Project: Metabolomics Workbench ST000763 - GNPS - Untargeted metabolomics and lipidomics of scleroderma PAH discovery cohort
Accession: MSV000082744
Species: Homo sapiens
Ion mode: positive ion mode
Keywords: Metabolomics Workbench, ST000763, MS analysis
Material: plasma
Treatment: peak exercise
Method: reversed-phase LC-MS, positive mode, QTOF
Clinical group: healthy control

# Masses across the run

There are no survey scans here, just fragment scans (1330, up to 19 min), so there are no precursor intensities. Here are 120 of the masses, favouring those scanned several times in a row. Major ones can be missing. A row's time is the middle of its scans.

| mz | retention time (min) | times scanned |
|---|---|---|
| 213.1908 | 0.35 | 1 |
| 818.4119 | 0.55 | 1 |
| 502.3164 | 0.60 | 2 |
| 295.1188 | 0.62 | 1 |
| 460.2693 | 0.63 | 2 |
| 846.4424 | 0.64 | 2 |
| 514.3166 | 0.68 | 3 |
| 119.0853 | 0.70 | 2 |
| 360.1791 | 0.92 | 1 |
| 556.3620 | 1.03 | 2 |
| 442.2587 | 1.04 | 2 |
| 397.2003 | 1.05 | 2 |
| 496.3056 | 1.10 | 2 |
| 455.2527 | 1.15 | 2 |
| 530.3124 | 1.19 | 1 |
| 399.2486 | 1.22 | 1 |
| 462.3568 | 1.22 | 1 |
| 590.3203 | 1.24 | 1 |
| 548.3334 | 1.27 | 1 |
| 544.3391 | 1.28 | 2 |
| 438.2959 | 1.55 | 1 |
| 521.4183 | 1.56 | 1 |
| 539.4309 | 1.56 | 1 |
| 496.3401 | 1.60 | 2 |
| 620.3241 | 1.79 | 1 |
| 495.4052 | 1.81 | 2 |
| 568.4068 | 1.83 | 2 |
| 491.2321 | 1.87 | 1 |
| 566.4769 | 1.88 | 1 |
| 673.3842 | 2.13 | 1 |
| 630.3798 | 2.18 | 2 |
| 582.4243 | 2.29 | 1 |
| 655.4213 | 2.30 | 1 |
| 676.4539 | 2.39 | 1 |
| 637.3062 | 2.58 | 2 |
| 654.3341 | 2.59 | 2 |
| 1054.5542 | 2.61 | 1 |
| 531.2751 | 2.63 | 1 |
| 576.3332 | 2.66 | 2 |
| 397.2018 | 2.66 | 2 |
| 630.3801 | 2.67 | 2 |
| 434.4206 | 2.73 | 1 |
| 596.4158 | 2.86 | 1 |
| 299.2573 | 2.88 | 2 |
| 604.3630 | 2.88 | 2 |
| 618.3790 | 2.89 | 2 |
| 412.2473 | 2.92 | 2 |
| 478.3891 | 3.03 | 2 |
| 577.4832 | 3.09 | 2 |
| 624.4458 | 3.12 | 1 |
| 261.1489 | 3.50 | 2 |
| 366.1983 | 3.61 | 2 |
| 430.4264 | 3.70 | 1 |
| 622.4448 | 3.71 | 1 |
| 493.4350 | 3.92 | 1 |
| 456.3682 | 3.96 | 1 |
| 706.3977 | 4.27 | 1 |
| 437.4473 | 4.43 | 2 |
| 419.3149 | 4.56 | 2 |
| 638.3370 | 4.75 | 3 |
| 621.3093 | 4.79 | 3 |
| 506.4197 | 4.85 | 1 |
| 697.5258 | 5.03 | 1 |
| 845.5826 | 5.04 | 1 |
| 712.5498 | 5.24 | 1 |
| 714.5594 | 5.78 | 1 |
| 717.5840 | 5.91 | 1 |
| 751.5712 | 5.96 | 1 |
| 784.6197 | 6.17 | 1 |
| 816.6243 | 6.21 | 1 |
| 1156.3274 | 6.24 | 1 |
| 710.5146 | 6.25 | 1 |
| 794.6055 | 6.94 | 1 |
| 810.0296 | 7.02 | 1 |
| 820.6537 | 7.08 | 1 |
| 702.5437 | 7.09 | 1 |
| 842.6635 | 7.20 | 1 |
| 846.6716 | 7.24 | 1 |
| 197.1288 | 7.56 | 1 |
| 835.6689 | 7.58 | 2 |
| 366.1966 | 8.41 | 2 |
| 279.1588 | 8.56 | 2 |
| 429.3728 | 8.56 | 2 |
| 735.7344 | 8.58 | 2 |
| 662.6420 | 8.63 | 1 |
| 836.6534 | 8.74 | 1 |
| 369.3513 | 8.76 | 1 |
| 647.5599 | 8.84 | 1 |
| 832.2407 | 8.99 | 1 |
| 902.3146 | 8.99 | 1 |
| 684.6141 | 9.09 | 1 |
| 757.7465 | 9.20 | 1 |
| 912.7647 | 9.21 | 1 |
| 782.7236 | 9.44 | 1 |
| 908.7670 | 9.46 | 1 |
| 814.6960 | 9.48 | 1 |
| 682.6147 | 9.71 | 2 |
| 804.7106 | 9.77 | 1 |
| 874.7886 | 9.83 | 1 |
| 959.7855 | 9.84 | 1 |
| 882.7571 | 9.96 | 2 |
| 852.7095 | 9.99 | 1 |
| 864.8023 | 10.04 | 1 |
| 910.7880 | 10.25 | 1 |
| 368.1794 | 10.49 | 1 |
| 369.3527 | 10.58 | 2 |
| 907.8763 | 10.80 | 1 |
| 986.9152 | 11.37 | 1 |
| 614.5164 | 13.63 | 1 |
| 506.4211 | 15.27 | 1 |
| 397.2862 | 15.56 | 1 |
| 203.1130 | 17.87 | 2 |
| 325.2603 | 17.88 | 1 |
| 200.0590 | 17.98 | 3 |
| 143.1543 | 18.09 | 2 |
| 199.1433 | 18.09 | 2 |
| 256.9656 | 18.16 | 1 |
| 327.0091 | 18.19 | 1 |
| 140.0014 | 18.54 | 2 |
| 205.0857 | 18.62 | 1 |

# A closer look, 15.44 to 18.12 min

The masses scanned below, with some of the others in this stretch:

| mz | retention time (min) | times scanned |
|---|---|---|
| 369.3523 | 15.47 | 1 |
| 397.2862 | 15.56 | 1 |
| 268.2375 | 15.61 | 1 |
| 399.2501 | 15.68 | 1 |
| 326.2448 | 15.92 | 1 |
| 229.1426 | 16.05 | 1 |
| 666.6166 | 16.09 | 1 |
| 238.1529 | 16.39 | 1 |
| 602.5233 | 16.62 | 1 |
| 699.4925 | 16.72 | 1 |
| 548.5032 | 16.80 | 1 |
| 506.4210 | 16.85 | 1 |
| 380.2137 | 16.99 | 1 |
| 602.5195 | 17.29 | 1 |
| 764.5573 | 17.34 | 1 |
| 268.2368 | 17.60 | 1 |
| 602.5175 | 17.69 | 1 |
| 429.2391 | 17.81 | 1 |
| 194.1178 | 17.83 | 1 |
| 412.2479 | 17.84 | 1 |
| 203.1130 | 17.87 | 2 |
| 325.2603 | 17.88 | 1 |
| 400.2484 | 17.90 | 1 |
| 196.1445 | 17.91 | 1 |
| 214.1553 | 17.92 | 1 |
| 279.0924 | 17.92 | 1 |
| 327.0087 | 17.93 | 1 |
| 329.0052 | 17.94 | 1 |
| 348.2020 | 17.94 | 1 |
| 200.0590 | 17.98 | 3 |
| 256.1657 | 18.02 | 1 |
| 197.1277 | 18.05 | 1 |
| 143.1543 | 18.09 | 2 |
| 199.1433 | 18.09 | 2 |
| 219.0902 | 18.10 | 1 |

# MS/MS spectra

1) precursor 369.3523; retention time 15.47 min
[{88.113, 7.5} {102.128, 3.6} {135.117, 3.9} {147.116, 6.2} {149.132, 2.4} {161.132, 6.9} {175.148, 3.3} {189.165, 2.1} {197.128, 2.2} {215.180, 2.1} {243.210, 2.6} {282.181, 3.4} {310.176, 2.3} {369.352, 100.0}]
Assigned ions: 243.210 C18H27+, 175.148 C13H19+, 161.132 C12H17+, 149.132 C11H17+, 147.116 C11H15+, 135.117 C10H15+. Ion formula probably C27H45+. Confidence 0.80.

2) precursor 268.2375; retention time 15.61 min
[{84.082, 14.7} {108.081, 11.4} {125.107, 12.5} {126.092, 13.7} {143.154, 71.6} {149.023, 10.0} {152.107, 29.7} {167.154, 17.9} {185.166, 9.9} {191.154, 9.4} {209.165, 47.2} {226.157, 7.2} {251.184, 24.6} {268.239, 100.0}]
Neutral losses: C3H9N to 209.165. Small ions: 167.154 C10H19N2+, 143.154 C8H19N2+, 125.107 C7H13N2+, 108.081 C7H10N+, 84.082 C5H10N+. Candidate ion formulas, none certain: C15H30N3O+, score 0.11. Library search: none.

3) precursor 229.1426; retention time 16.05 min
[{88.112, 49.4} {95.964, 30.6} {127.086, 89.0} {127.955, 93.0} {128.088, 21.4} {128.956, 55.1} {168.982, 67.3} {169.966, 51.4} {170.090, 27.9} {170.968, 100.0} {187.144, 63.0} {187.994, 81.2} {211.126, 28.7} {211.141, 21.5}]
Ion formula probably C12H21O4+. This spectrum alone may not be enough to confirm it. Much of the strong signal is not assigned to this ion.

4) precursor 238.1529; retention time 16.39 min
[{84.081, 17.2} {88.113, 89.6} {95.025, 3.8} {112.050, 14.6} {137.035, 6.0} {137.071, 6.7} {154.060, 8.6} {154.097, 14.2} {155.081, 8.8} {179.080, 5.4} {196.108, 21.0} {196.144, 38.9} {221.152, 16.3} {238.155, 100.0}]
Small ions: 154.097 C7H12N3O+, 112.050 C4H6N3O+, 88.113 C5H14N+, 84.081 C5H10N+. No formula scored well. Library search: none.

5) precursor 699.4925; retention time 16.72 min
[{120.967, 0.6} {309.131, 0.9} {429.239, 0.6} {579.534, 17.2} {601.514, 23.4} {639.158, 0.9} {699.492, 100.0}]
Neutral losses: H3PO4 to 601.514. Assigned product ions: 601.514 C37H70NaO4+, 579.534 C35H72NaO4+. Ion C37H73NaO8P+, likely [M+Na]+ of C37H73O8P; structure open. Confidence 0.80. Likely class: Glycerophospholipids.

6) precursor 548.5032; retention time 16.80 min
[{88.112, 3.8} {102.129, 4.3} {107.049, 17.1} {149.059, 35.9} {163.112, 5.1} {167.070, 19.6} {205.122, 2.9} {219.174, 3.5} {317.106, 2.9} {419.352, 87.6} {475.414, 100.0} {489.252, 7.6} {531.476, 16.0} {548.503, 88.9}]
Neutral losses: NH3 to 531.476. Peaks explained: 531.476 C35H63O3+, 475.414 C31H55O3+, 419.352 C27H47O3+, 167.070 C9H11O3+, 149.059 C9H9O2+, 107.049 C7H7O+. Likely Irganox 1076, CCCCCCCCCCCCCCCCCCOC(=O)CCc1cc(C(C)(C)C)c(O)c(C(C)(C)C)c1 or a close isomer (C35H62O3, [M+NH4]+). Confidence 0.87. Likely class: Fatty Acyls.
Ranked candidates for C35H62O3 [M+NH4]+: Irganox 1076, CCCCCCCCCCCCCCCCCCOC(=O)CCc1cc(C(C)(C)C)c(O)c(C(C)(C)C)c1, p=0.45 | octadecyl 3-(2,3-ditert-butyl-4-hydroxyphenyl)propanoate, CCCCCCCCCCCCCCCCCCOC(=O)CCc1ccc(O)c(C(C)(C)C)c1C(C)(C)C, p=0.03 | other, p=0.52

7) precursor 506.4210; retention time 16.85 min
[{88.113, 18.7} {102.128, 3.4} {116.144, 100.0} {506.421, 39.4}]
Candidate ion formulas, none certain: C31H56NO4+, score 0.85. Under C31H56NO4+: fragments: 116.144 C7H18N+, 88.113 C5H14N+. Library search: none.

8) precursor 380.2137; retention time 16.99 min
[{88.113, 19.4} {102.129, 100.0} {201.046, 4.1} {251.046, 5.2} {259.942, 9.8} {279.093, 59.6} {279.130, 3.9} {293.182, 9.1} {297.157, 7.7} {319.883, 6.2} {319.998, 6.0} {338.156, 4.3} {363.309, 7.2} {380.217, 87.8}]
Small ions: 102.129 C6H16N+, 88.113 C5H14N+. No formula scored well. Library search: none.

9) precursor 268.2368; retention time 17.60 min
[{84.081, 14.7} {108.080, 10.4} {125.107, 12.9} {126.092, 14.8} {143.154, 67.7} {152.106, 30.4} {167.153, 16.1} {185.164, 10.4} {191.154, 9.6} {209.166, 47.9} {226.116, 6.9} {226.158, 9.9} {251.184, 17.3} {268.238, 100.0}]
Small ions: 143.154 C8H19N2+. No formula scored well. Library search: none.

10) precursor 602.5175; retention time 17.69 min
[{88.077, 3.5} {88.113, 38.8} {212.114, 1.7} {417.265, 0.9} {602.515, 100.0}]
Small ions: 88.113 C5H14N+, 88.077 C4H10NO+. Candidate ion formulas, none certain: C38H68NO4+, score 0.15. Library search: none.

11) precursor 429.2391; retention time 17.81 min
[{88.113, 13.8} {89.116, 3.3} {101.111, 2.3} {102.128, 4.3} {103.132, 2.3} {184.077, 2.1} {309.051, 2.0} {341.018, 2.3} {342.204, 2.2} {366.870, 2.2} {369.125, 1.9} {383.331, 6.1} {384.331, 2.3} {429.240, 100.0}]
Fragments: 102.128 C6H16N+, 88.113 C5H14N+. Ion formula probably C24H33N2O5+.

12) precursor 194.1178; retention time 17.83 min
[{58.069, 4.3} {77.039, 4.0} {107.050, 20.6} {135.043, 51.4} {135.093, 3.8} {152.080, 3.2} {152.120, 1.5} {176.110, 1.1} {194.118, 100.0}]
Neutral losses: C3H9N to 135.043. Assigned ions: 135.043 C8H7O2+, 107.050 C7H7O+, 77.039 C6H5+. [M]+ of C11H16NO2; best candidate, uncertain: (4-carboxyphenyl)methyl-trimethylazanium, C[N+](C)(C)Cc1ccc(C(=O)O)cc1. Confidence 0.55.
Ranked candidates for C11H16NO2 [M]+: (4-carboxyphenyl)methyl-trimethylazanium, C[N+](C)(C)Cc1ccc(C(=O)O)cc1, p=0.55 | (3-carboxyphenyl)methyl-trimethylazanium, C[N+](C)(C)Cc1cccc(C(=O)O)c1, p=0.06 | other, p=0.39

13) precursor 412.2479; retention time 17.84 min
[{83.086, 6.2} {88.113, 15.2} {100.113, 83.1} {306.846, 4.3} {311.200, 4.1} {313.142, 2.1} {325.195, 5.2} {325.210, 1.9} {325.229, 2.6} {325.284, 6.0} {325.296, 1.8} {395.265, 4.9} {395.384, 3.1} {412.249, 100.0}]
Small ions: 100.113 C6H14N+, 83.086 C6H11+. Candidate ion formulas, none certain: C18H39NO7P+, score 0.10. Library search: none.

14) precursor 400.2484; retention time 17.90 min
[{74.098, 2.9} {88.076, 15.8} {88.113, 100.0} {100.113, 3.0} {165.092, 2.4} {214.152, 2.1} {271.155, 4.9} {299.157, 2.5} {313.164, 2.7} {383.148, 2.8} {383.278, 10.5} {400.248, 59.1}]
Candidate ion formulas, none certain: C24H34NO4+, score 0.64. Under C24H34NO4+: fragments: 88.113 C5H14N+, 88.076 C4H10NO+. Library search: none.

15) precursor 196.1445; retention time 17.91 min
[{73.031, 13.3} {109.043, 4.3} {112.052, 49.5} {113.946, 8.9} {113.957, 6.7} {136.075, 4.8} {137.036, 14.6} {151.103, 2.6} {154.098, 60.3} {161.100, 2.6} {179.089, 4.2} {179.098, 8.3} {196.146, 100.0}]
Neutral losses: C3H6 to 154.098. Ion formula probably C10H18N3O+. This ion alone may not settle the call. Confidence 0.70.

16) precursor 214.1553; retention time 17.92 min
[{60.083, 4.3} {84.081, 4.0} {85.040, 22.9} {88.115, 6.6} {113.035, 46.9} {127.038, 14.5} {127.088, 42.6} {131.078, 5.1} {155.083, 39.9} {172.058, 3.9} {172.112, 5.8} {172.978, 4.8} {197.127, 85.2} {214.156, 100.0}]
Neutral losses: C3H9N to 155.083. Ion formula probably C10H20N3O2+. A better scan would help confirm this.

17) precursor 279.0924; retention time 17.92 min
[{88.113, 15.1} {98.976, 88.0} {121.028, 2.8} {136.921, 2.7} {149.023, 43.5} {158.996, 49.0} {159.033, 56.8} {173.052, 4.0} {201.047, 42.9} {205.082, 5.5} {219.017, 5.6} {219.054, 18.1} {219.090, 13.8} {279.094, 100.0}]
Reads as metal adduct ion. Confidence 0.56.

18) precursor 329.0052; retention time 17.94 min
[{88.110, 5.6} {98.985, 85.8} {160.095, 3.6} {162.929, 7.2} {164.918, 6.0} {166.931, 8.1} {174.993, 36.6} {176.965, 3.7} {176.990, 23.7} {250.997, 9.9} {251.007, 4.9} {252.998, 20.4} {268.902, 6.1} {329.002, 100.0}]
Ion formula probably C9H19Cl3O4P+. What was isolated is the M+2 isotope of that ion.

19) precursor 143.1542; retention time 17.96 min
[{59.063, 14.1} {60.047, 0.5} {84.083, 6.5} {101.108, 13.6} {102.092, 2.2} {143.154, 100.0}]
Neutral losses: C3H6 to 101.108. Ion C8H19N2+, likely [M+H]+ of C8H18N2; structure open.

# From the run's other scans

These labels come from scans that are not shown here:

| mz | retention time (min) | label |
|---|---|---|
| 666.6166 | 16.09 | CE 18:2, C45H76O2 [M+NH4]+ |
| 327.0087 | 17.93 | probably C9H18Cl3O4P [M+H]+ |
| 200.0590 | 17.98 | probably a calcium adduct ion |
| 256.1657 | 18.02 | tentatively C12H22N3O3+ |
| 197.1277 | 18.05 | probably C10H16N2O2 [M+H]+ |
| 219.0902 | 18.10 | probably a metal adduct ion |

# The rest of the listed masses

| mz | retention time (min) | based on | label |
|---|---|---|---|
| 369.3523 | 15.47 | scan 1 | tentatively C27H45+ |
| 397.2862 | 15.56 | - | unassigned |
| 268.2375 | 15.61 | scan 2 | unassigned |
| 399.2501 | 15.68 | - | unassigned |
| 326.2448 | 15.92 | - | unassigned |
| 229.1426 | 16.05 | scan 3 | tentatively C12H21O4+ (the spectrum may be mixed) |
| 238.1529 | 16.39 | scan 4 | unassigned |
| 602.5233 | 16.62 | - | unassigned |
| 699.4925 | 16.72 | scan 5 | probably C37H73O8P [M+Na]+ |
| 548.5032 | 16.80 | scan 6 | likely Irganox 1076 or an isomer, C35H62O3 [M+NH4]+, usually a lab contaminant |
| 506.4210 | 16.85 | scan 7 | unassigned |
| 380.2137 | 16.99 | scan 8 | unassigned |
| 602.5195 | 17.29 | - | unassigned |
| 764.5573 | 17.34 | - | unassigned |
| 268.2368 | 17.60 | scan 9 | unassigned |
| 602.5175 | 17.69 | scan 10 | unassigned |
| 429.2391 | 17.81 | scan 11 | tentatively C24H33N2O5+ |
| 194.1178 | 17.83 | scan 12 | tentatively (4-carboxyphenyl)methyl-trimethylazanium, C11H16NO2 [M]+, usually a lab contaminant |
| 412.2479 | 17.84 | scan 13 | unassigned |
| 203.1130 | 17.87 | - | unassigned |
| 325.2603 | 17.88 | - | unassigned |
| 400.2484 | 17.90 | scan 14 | unassigned |
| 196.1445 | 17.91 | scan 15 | tentatively C10H18N3O+ |
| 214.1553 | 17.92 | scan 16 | tentatively C10H20N3O2+ |
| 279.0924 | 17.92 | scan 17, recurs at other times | probably a metal adduct ion (perhaps background, or a peak's tail) |
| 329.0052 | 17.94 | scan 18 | perhaps an isotope peak of C9H19Cl3O4P+ |
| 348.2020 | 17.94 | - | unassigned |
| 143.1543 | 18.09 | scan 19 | probably C8H18N2 [M+H]+ |
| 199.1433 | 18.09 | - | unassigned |